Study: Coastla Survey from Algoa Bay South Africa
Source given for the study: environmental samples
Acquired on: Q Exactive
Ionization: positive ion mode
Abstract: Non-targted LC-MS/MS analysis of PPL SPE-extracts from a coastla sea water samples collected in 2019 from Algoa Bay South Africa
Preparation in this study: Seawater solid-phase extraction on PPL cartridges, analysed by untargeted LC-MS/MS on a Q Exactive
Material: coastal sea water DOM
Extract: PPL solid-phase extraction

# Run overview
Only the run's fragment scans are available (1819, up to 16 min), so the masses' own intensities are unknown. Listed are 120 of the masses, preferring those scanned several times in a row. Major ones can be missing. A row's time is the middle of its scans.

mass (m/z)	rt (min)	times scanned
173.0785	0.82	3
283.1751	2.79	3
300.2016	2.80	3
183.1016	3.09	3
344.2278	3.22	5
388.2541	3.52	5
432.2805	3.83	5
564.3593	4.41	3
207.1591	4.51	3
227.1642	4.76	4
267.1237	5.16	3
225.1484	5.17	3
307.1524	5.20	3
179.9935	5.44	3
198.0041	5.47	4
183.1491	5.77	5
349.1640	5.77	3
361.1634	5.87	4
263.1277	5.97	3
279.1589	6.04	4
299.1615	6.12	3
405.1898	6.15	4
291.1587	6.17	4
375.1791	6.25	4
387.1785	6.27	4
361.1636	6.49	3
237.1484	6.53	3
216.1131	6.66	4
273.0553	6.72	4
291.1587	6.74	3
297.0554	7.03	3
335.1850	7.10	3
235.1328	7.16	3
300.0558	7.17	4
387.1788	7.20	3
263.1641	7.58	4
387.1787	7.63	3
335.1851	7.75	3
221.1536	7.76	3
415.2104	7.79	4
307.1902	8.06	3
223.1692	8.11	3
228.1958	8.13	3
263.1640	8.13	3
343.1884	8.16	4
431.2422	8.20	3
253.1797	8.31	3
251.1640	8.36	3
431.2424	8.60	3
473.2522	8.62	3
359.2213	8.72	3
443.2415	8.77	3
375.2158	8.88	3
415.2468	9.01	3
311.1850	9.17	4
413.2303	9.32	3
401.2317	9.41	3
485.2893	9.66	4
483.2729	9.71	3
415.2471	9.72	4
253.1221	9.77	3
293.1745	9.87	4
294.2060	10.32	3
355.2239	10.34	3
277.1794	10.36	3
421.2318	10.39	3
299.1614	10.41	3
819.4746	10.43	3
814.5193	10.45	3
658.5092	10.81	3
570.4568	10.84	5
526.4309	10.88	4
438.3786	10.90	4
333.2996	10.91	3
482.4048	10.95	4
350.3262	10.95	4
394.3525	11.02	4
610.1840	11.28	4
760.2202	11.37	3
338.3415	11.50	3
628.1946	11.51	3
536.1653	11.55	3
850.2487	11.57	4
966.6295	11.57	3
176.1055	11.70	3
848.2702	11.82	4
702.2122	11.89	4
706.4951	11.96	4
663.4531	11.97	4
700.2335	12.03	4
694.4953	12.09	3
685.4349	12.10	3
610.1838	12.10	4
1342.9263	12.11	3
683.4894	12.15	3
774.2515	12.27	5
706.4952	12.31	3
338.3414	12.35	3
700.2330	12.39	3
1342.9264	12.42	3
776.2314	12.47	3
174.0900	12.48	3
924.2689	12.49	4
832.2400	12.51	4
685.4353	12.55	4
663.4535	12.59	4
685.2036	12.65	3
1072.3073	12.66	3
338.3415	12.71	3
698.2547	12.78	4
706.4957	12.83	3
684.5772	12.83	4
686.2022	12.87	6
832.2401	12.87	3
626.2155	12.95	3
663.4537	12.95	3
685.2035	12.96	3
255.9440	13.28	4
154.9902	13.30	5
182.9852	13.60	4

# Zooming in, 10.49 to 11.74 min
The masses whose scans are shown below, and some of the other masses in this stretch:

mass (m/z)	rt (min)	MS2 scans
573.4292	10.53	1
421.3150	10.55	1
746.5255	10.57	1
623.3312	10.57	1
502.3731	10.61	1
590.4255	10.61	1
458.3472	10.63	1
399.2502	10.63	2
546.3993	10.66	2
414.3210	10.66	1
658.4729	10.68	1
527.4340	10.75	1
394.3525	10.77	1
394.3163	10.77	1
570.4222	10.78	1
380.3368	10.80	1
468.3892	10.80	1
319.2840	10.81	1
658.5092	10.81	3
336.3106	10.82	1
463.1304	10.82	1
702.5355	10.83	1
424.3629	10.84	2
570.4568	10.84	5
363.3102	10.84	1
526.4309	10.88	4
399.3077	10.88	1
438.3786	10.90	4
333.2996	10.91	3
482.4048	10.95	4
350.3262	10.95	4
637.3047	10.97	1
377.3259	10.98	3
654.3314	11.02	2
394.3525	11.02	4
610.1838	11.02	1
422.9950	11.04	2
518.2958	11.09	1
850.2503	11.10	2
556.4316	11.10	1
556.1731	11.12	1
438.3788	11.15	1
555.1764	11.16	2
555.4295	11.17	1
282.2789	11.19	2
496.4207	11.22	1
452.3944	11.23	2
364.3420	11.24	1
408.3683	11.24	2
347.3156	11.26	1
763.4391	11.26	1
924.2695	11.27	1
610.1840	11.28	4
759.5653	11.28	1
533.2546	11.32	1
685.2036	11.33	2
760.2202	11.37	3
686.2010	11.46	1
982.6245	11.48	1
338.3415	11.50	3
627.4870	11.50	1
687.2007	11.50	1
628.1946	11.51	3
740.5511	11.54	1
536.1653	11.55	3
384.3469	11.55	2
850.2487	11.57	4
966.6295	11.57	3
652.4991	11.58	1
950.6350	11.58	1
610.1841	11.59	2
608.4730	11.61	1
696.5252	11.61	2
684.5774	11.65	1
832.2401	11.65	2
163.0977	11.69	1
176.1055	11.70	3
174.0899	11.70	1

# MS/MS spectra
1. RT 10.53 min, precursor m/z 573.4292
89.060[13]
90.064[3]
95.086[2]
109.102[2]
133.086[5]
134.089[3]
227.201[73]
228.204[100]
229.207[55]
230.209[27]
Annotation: Low-mass fragments fit 89.060 C4H9O2+.

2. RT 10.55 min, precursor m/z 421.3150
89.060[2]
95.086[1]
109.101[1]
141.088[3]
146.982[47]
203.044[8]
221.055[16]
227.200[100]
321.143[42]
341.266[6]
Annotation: [M+H]+ of C22H44O7; a weak lead is CCCCCCCCCCCC(=O)OCCOCCOCCOCCOCCO or something close to it.

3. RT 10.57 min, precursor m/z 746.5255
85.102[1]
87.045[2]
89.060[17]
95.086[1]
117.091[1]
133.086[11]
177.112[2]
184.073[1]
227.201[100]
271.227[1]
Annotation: Likely CCCCCCCCCCCC(=O)OCCOCCOCCOCCOCCOCCOCCOCCOCCOCCOCCOCCO or a close isomer (C36H72O14, [M+NH4]+). (p = 0.70).
Peaks: 89.060 = C4H9O2+; 227.201 = C14H27O2+

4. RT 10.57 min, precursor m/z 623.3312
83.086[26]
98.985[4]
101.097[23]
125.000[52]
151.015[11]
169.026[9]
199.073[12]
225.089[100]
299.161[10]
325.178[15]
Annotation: Low-mass fragments fit 101.097 C6H13O+, 83.086 C6H11+.

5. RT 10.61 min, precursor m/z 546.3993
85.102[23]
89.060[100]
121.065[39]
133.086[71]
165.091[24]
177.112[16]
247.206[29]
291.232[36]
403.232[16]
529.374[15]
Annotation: [M+NH4]+ of C29H52O8; a weak lead is CCCCCCCCCc1ccc(OCCOCCOCCOCCOCCOCCOCCO)cc1 or something close to it. (p = 0.52). Likely class: Benzene and substituted derivatives.
Chance of each structure for C29H52O8 [M+NH4]+: CCCCCCCCCc1ccc(OCCOCCOCCOCCOCCOCCOCCO)cc1: 22%; CCCCCCC(C)(C)c1ccc(OCCOCCOCCOCCOCCOCCOCCO)cc1: 18%; none of these: 60%
Peaks: 85.102 = C6H13+; 121.065 = C8H9O+; 165.091 = C10H13O2+; 247.206 = C17H27O+; 291.232 = C19H31O2+; 403.232 = C20H35O8+; 529.374 = C29H53O8+ loss of NH3

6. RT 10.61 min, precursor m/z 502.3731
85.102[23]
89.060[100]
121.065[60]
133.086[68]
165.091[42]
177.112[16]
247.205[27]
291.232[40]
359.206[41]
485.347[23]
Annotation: C27H52NO7+; most likely C27H48O7 as [M+NH4]+. No structure assigned. (p = 1.00). Likely class: Benzene and substituted derivatives.
Chance of each structure for C27H48O7 [M+NH4]+: CCCCCCC(C)(C)c1ccc(OCCOCCOCCOCCOCCOCCO)cc1: 21%; CCCCCCCCCc1ccc(OCCOCCOCCOCCOCCOCCO)cc1: 14%; none of these: 65%
Peaks: 85.102 = C6H13+; 121.065 = C8H9O+; 165.091 = C10H13O2+; 247.205 = C17H27O+; 359.206 = C18H31O7+; 485.347 = C27H49O7+ loss of NH3

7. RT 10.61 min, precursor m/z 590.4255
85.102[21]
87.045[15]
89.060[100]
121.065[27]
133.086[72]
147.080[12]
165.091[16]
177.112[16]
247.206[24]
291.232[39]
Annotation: [M+NH4]+ of C31H56O9; a weak lead is CCCCCCCCCc1ccc(OCCOCCOCCOCCOCCOCCOCCOCCO)cc1 or something close to it. (p = 0.52).
Chance of each structure for C31H56O9 [M+NH4]+: CCCCCCCCCc1ccc(OCCOCCOCCOCCOCCOCCOCCOCCO)cc1: 30%; CCCCCCC(C)(C)c1ccc(OCCOCCOCCOCCOCCOCCOCCOCCO)cc1: 20%; none of these: 50%
Peaks: 85.102 = C6H13+; 87.045 = C4H7O2+; 121.065 = C8H9O+; 147.080 = C10H11O+; 165.091 = C10H13O2+; 247.206 = C17H27O+; 291.232 = C19H31O2+

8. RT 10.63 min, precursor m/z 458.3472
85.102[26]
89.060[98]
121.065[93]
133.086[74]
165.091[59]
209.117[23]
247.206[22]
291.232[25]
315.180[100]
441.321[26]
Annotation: C25H48NO6+; most likely C25H44O6 as [M+NH4]+. No structure assigned. (p = 1.00).
Chance of each structure for C25H44O6 [M+NH4]+: CCCCCCC(C)(C)c1ccc(OCCOCCOCCOCCOCCO)cc1: 28%; CCCCCCCCCc1ccc(OCCOCCOCCOCCOCCO)cc1: 14%; none of these: 58%
Peaks: 85.102 = C6H13+; 121.065 = C8H9O+; 165.091 = C10H13O2+; 209.117 = C12H17O3+; 247.206 = C17H27O+; 315.180 = C16H27O6+; 441.321 = C25H45O6+ loss of NH3

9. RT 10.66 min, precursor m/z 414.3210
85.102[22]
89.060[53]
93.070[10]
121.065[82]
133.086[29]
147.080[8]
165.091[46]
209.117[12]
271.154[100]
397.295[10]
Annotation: C23H44NO5+; most likely C23H40O5 as [M+NH4]+. No structure assigned. (p = 1.00).
Peaks: 85.102 = C6H13+; 93.070 = C7H9+; 121.065 = C8H9O+; 147.080 = C10H11O+; 165.091 = C10H13O2+; 209.117 = C12H17O3+; 271.154 = C14H23O5+; 397.295 = C23H41O5+ loss of NH3

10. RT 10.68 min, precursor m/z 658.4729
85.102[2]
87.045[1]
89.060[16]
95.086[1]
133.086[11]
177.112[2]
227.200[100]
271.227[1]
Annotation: Likely CCCCCCCCCCCC(=O)OCCOCCOCCOCCOCCOCCOCCOCCOCCOCCO or a close isomer (C32H64O12, [M+NH4]+). (p = 0.75). Likely class: Fatty Acyls.
Peaks: 89.060 = C4H9O2+; 227.200 = C14H27O2+

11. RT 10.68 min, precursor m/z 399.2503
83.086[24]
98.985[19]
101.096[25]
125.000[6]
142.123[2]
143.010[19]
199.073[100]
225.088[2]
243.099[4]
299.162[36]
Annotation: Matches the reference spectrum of Tri(butoxyethyl)phosphate. Formula C18H39O7P, ion [M+H]+, structure CCCCOCCOP(=O)(OCCOCCCC)OCCOCCCC.
Peaks: 83.086 = C6H11+; 98.985 = H4O4P+; 101.096 = C6H13O+ (piece *CCOCCCC); 125.000 = C2H6O4P+; 143.010 = C2H8O5P+; 199.073 = C6H16O5P+; 225.088 = C8H18O5P+; 243.099 = C8H20O6P+; 299.162 = C12H28O6P+ (piece *OP(=O)(OCCOCCCC)OCCOCCCC)

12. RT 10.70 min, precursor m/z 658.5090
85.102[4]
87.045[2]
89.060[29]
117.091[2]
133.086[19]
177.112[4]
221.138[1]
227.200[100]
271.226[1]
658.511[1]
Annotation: [M+NH4]+ of C33H68O11; a weak lead is C13-Alcohol-10-ethoxylate, CCCCCCCCCCCCCOCCOCCOCCOCCOCCOCCOCCOCCOCCOCCO or something close to it. (p = 0.52). Likely class: Organooxygen compounds.
Chance of each structure for C33H68O11 [M+NH4]+: C13-Alcohol-10-ethoxylate, CCCCCCCCCCCCCOCCOCCOCCOCCOCCOCCOCCOCCOCCOCCO: 43%; CC(C)CCCCCCCCCCOCCOCCOCCOCCOCCOCCOCCOCCOCCOCCO: 5%; none of these: 52%
Peaks: 85.102 = C6H13+; 89.060 = C4H9O2+; 177.112 = C8H17O4+; 227.200 = C14H27O2+; 658.511 = precursor

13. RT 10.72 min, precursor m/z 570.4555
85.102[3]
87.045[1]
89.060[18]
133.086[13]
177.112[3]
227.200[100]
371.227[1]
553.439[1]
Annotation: C29H64NO9+; most likely C29H60O9 as [M+NH4]+. No structure assigned. (p = 0.94).
Chance of each structure for C29H60O9 [M+NH4]+: CCCCCCCCCCCCCOCCOCCOCCOCCOCCOCCOCCOCCO: 26%; CC(C)CCCCCCCCCCOCCOCCOCCOCCOCCOCCOCCOCCO: 6%; CCCCCCCCCCOCCOCCOCCOCCOCCOCCOCCOCCOC(C)C: 5%; CCCCCCCCCCCOCCOCCOCCOCCOCCOCCOCCOCCOCC (in silico): 3%; none of these: 60%
Peaks: 89.060 = C4H9O2+; 227.200 = C14H27O2+

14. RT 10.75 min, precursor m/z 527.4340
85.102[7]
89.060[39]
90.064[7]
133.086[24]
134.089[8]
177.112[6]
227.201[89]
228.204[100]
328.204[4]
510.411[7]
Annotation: C27H60NO8+; most likely C27H56O8 as [M+NH4]+. No structure assigned. (p = 0.87) Likely class: Organooxygen compounds. What was isolated is the M+1 isotope of that ion.

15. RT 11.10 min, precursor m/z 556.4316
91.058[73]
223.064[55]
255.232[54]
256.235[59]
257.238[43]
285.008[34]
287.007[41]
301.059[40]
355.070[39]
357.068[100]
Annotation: Not annotated.

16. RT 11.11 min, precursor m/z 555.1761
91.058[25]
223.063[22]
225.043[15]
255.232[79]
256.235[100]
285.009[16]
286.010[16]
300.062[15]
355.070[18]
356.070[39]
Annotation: No confident match or formula.

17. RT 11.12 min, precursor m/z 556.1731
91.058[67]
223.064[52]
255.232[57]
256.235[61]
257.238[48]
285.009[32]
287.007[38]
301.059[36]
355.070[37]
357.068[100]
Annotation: Unassigned.

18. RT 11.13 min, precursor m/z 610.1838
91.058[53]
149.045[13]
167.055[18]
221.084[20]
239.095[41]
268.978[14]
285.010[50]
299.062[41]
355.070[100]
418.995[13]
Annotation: Likely siloxane background ion. (p = 0.95)

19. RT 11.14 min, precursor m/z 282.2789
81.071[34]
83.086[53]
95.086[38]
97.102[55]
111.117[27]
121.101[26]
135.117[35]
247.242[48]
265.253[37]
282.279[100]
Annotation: Tentatively the lipid FA 18:1 amide (C18H35NO, [M+H]+). (p = 0.52).
Peaks: 81.071 = C6H9+; 83.086 = C6H11+; 95.086 = C7H11+; 97.102 = C7H13+; 111.117 = C8H15+; 135.117 = C10H15+; 247.242 = C18H31+ loss of H2O + NH3; 265.253 = C18H33O+ loss of NH3; 282.279 = precursor

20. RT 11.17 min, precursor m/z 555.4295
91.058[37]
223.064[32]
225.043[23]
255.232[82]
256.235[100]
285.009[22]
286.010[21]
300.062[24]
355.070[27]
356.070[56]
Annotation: No confident match or formula.

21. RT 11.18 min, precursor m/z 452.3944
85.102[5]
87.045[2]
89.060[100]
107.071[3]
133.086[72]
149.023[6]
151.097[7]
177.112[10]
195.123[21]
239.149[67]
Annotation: Likely CCCCCCCCCCCCCCOCCOCCOCCOCCOCCO or a close isomer (C24H50O6, [M+NH4]+). (p = 0.74).
Peaks: 85.102 = C6H13+; 151.097 = C6H15O4+; 195.123 = C8H19O5+; 239.149 = C10H23O6+

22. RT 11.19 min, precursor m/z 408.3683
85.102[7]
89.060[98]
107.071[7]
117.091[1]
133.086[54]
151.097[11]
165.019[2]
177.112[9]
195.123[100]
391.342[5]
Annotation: [M+NH4]+ of C22H46O5; a weak lead is 2-[2-[2-(2-tetradecoxyethoxy)ethoxy]ethoxy]ethanol, CCCCCCCCCCCCCCOCCOCCOCCOCCO or something close to it. (p = 0.64). Likely class: Organooxygen compounds.
Peaks: 85.102 = C6H13+; 107.071 = C4H11O3+; 151.097 = C6H15O4+; 195.123 = C8H19O5+; 391.342 = C22H47O5+ loss of NH3

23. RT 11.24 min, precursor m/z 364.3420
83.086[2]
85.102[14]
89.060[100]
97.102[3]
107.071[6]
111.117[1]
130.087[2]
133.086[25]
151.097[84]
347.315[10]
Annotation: [M+NH4]+ of C20H42O4; a weak lead is 2-[2-(2-tetradecoxyethoxy)ethoxy]ethanol, CCCCCCCCCCCCCCOCCOCCOCCO or something close to it. (p = 0.61). Likely class: Organooxygen compounds.
Peaks: 85.102 = C6H13+; 107.071 = C4H11O3+; 151.097 = C6H15O4+; 347.315 = C20H43O4+ loss of NH3

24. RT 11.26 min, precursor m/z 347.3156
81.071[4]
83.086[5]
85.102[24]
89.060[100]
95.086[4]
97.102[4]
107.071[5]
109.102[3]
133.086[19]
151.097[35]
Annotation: Elutes with scan 23, and the two masses fit one molecule, C20H42O4, as [M+NH4]+ there and [M+H]+ here. Likely 2-[2-(2-tetradecoxyethoxy)ethoxy]ethanol, CCCCCCCCCCCCCCOCCOCCOCCO or a close isomer (C20H42O4, [M+H]+). (p = 0.71). Likely class: Organooxygen compounds.
Peaks: 83.086 = C6H11+; 85.102 = C6H13+; 97.102 = C7H13+; 107.071 = C4H11O3+; 151.097 = C6H15O4+

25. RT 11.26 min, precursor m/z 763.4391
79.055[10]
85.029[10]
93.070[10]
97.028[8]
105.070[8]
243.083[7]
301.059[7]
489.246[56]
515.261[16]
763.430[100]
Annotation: Low-mass fragments fit 105.070 C8H9+, 97.028 C5H5O2+, 93.070 C7H9+, 85.029 C4H5O2+, 79.055 C6H7+.

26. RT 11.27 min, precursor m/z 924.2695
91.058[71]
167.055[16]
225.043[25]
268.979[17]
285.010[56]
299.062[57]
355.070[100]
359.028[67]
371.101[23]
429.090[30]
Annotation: Likely siloxane background ion. (p = 0.95)

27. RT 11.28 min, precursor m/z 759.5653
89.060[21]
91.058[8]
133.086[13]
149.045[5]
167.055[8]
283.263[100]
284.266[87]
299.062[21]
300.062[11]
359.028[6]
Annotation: Low-mass fragments fit 149.045 C5H9O5+, 89.060 C4H9O2+. Possible markers: 89.060 (polyethylene glycol unit).

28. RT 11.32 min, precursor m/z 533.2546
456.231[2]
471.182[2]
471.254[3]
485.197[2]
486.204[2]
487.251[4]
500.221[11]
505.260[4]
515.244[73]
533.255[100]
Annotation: C33H33N4O3+; most likely C33H32N4O3 as [M+H]+. No structure assigned. (p = 0.81). Likely class: Tetrapyrroles and derivatives.
Peaks: 471.254 = C32H31N4+ loss of CH2O3; 487.251 = C32H31N4O+ loss of CH2O2; 500.221 = C32H28N4O2+•; 505.260 = C32H33N4O2+ loss of CO; 515.244 = C33H31N4O2+ loss of H2O; 533.255 = precursor

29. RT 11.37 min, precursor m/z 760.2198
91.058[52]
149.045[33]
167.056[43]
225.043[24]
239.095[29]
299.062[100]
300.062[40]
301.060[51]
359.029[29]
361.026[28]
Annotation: Low-mass fragments fit 149.045 C5H9O5+.

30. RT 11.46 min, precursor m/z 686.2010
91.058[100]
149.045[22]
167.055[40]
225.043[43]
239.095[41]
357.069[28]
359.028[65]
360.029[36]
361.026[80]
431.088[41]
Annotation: Low-mass fragments fit 149.045 C5H9O5+.

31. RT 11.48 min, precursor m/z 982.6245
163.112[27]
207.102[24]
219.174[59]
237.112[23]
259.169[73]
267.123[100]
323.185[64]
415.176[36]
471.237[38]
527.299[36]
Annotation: Low-mass fragments fit 163.112 C11H15O+.

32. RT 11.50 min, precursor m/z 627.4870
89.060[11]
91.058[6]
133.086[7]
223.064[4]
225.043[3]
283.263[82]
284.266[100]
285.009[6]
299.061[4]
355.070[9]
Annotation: Likely siloxane background ion. (p = 0.95)

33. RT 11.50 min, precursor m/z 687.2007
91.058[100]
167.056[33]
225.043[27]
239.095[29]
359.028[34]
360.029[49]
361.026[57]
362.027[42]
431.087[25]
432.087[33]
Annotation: No confident match or formula.

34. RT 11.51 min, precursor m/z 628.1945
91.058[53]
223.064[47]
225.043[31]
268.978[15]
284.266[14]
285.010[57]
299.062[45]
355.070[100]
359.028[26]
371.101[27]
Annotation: Likely siloxane background ion. (p = 0.95)

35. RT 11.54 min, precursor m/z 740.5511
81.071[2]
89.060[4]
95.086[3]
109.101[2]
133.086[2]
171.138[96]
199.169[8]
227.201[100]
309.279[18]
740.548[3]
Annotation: Likely CCCCCCCCCCCC(=O)OCCOCCOCCOCCOCCOCCOCCOCCOCCOC(=O)CCCCCCC or a close isomer (C38H74O12, [M+NH4]+). (p = 0.73). Likely class: Glycerolipids.
Peaks: 171.138 = C10H19O2+; 199.169 = C12H23O2+; 227.201 = C14H27O2+; 309.279 = C20H37O2+; 740.548 = precursor

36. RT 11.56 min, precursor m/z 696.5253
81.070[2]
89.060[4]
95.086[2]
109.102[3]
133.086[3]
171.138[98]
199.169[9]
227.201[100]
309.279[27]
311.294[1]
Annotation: [M+NH4]+ of C36H70O11; a weak lead is CCCCCCCCCCCC(=O)OCCOCCOCCOCCOCCOCCOCCOCCOC(=O)CCCCCCC or something close to it. (p = 0.60). Likely class: Fatty Acyls.
Peaks: 89.060 = C4H9O2+; 171.138 = C10H19O2+; 199.169 = C12H23O2+; 227.201 = C14H27O2+; 309.279 = C20H37O2+

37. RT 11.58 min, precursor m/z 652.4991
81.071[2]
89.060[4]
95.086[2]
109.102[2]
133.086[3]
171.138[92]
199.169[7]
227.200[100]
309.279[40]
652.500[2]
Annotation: [M+NH4]+ of C34H66O10; a weak lead is CCCCCCCCCCCC(=O)OCCOCCOCCOCCOCCOCCOCCOC(=O)CCCCCCC or something close to it. (p = 0.53). Likely class: Fatty Acyls.
Peaks: 171.138 = C10H19O2+; 199.169 = C12H23O2+; 227.200 = C14H27O2+; 309.279 = C20H37O2+; 652.500 = precursor

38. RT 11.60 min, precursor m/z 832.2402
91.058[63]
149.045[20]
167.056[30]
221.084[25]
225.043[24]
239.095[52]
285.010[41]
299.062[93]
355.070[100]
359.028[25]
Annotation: Low-mass fragments fit 149.045 C5H9O5+.

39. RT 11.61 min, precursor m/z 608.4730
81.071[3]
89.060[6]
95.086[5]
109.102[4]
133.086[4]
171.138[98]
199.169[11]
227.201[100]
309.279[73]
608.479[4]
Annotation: [M+NH4]+ of C32H62O9; a weak lead is CCCCCCCCCCCC(=O)OCCOCCOCCOCCOCCOCCOC(=O)CCCCCCC or something close to it. (p = 0.66).
Peaks: 95.086 = C7H11+; 171.138 = C10H19O2+; 199.169 = C12H23O2+; 227.201 = C14H27O2+; 309.279 = C20H37O2+; 608.479 = precursor

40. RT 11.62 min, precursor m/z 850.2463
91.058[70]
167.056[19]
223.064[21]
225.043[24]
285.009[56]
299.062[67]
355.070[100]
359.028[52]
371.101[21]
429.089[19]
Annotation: Likely siloxane background ion. (p = 0.95)

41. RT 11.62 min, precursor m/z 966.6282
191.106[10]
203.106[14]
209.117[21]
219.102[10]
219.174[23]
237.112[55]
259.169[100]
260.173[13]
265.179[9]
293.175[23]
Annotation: No annotation.

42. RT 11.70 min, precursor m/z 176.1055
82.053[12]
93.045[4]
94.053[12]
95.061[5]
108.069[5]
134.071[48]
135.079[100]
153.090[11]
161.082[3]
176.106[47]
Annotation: Low-mass fragments fit 134.071 C7H8N3+.

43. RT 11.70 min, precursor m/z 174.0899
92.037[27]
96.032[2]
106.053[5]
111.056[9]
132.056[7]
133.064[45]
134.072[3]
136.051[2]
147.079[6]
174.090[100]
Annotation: Losses from the precursor: HCN to 147.079. Low-mass fragments fit 134.072 C7H8N3+, 132.056 C7H6N3+.

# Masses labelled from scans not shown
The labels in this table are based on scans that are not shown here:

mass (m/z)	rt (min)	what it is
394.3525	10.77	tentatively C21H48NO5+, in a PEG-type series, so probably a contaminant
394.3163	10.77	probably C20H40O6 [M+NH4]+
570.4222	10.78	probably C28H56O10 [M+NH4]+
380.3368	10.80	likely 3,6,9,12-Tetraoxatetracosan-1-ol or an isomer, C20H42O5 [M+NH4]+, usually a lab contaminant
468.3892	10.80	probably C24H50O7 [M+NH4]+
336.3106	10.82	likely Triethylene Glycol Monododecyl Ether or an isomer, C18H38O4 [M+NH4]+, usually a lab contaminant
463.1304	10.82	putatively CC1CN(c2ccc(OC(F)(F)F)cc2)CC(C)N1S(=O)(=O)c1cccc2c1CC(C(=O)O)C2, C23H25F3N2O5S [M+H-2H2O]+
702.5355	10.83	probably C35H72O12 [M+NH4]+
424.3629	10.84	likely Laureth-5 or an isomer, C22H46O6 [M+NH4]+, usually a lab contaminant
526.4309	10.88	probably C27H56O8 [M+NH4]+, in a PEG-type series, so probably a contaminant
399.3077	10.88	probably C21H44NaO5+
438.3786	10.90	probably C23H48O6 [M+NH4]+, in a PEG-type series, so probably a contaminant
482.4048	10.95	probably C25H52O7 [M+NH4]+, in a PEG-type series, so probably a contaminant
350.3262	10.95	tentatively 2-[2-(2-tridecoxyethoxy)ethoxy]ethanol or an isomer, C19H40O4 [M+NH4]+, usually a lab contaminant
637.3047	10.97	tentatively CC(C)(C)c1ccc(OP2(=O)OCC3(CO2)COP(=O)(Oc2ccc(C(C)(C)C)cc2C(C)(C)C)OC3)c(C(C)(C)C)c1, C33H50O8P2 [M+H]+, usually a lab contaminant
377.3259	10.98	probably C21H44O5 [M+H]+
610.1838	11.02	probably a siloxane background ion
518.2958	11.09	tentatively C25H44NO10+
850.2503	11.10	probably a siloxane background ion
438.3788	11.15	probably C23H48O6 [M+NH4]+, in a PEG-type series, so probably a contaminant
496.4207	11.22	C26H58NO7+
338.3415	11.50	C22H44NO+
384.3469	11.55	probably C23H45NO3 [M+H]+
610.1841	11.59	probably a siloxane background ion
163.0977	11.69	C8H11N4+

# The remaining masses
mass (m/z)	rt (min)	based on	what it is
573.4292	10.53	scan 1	unlabelled
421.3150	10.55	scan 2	tentatively CCCCCCCCCCCC(=O)OCCOCCOCCOCCOCCO or an isomer, C22H44O7 [M+H]+, usually a lab contaminant
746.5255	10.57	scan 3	likely CCCCCCCCCCCC(=O)OCCOCCOCCOCCOCCOCCOCCOCCOCCOCCOCCOCCO or an isomer, C36H72O14 [M+NH4]+, usually a lab contaminant
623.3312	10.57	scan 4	unlabelled
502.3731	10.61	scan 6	probably C27H48O7 [M+NH4]+, in a PEG-type series, so probably a contaminant
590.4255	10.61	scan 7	tentatively CCCCCCCCCc1ccc(OCCOCCOCCOCCOCCOCCOCCOCCO)cc1 or an isomer, C31H56O9 [M+NH4]+, usually a lab contaminant
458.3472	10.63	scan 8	probably C25H44O6 [M+NH4]+, in a PEG-type series, so probably a contaminant
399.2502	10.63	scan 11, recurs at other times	putatively Tri(butoxyethyl)phosphate, C18H39O7P [M+H]+, usually a lab contaminant (perhaps background, or a peak's tail)
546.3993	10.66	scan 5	tentatively CCCCCCCCCc1ccc(OCCOCCOCCOCCOCCOCCOCCO)cc1 or an isomer, C29H52O8 [M+NH4]+, usually a lab contaminant
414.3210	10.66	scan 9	probably C23H40O5 [M+NH4]+, in a PEG-type series, so probably a contaminant
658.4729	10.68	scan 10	likely CCCCCCCCCCCC(=O)OCCOCCOCCOCCOCCOCCOCCOCCOCCOCCO or an isomer, C32H64O12 [M+NH4]+, usually a lab contaminant
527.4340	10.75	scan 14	perhaps an isotope peak of C27H60NO8+
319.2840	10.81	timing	probably [M+H]+ of the molecule that gives 336.3106 (likely Triethylene Glycol Monododecyl Ether or an isomer), usually a lab contaminant
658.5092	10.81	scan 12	tentatively C13-Alcohol-10-ethoxylate or an isomer, C33H68O11 [M+NH4]+, usually a lab contaminant
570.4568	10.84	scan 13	probably C29H60O9 [M+NH4]+, in a PEG-type series, so probably a contaminant
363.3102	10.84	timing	probably [M+H]+ of the molecule that gives 380.3368 (likely 3,6,9,12-Tetraoxatetracosan-1-ol or an isomer), usually a lab contaminant
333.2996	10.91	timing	probably [M+H]+ of the molecule that gives 350.3262 (tentatively 2-[2-(2-tridecoxyethoxy)ethoxy]ethanol or an isomer), usually a lab contaminant
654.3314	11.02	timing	probably [M+NH4]+ of the molecule that gives 637.3047 (C33H50O8P2), usually a lab contaminant
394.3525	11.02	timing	probably [M+NH4]+ of the molecule that gives 377.3259 (C21H44O5)
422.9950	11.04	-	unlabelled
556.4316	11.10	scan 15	unlabelled
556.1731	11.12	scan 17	unlabelled
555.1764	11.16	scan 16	unlabelled
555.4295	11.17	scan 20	unlabelled
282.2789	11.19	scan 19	tentatively FA 18:1 amide, C18H35NO [M+H]+, usually a lab contaminant
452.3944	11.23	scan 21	likely CCCCCCCCCCCCCCOCCOCCOCCOCCOCCO or an isomer, C24H50O6 [M+NH4]+, usually a lab contaminant
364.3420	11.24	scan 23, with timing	probably [M+NH4]+ of the molecule that gives 347.3156 (likely 2-[2-(2-tetradecoxyethoxy)ethoxy]ethanol or an isomer), usually a lab contaminant
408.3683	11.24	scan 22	tentatively 2-[2-[2-(2-tetradecoxyethoxy)ethoxy]ethoxy]ethanol or an isomer, C22H46O5 [M+NH4]+, usually a lab contaminant
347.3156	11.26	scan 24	likely 2-[2-(2-tetradecoxyethoxy)ethoxy]ethanol or an isomer, C20H42O4 [M+H]+, usually a lab contaminant
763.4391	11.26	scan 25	unlabelled
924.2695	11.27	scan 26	probably a siloxane background ion
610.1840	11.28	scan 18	probably a siloxane background ion
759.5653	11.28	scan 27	unlabelled
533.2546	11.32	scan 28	probably C33H32N4O3 [M+H]+
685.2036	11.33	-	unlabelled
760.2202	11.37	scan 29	unlabelled
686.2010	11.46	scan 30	unlabelled
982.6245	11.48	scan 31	unlabelled
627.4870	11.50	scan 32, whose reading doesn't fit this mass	unlabelled
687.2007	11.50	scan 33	unlabelled
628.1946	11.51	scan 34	probably a siloxane background ion
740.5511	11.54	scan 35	likely CCCCCCCCCCCC(=O)OCCOCCOCCOCCOCCOCCOCCOCCOCCOC(=O)CCCCCCC or an isomer, C38H74O12 [M+NH4]+, usually a lab contaminant
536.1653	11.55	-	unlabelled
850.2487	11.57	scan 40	probably a siloxane background ion
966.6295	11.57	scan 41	unlabelled
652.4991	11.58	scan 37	tentatively CCCCCCCCCCCC(=O)OCCOCCOCCOCCOCCOCCOCCOC(=O)CCCCCCC or an isomer, C34H66O10 [M+NH4]+, usually a lab contaminant
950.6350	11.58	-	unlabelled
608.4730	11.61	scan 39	tentatively CCCCCCCCCCCC(=O)OCCOCCOCCOCCOCCOCCOC(=O)CCCCCCC or an isomer, C32H62O9 [M+NH4]+, usually a lab contaminant
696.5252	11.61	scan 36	tentatively CCCCCCCCCCCC(=O)OCCOCCOCCOCCOCCOCCOCCOCCOC(=O)CCCCCCC or an isomer, C36H70O11 [M+NH4]+, usually a lab contaminant
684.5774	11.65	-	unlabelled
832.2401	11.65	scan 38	unlabelled
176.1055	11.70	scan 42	unlabelled
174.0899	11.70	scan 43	unlabelled

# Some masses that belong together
- At 10.80 min, 2 masses probably come from one molecule, likely 3,6,9,12-Tetraoxatetracosan-1-ol or an isomer (C20H42O5), usually a lab contaminant: 380.3368 [M+NH4]+ and 363.3102 [M+H]+.
- At 10.82 min, 2 masses probably come from one molecule, likely Triethylene Glycol Monododecyl Ether or an isomer (C18H38O4), usually a lab contaminant: 336.3106 [M+NH4]+ and 319.2840 [M+H]+.
- At 10.95 min, 2 masses probably come from one molecule, tentatively 2-[2-(2-tridecoxyethoxy)ethoxy]ethanol or an isomer (C19H40O4), usually a lab contaminant: 350.3262 [M+NH4]+ and 333.2996 [M+H]+.
- At 10.97 min, 2 masses probably come from one molecule, tentatively CC(C)(C)c1ccc(OP2(=O)OCC3(CO2)COP(=O)(Oc2ccc(C(C)(C)C)cc2C(C)(C)C)OC3)c(C(C)(C)C)c1 (C33H50O8P2), usually a lab contaminant: 637.3047 [M+H]+ and 654.3314 [M+NH4]+.
- At 10.98 min, 2 masses probably come from one molecule, C21H44O5: 377.3259 [M+H]+ and 394.3525 [M+NH4]+.
- At 11.26 min, 2 masses probably come from one molecule, likely 2-[2-(2-tetradecoxyethoxy)ethoxy]ethanol or an isomer (C20H42O4), usually a lab contaminant: 347.3156 [M+H]+ and 364.3420 [M+NH4]+.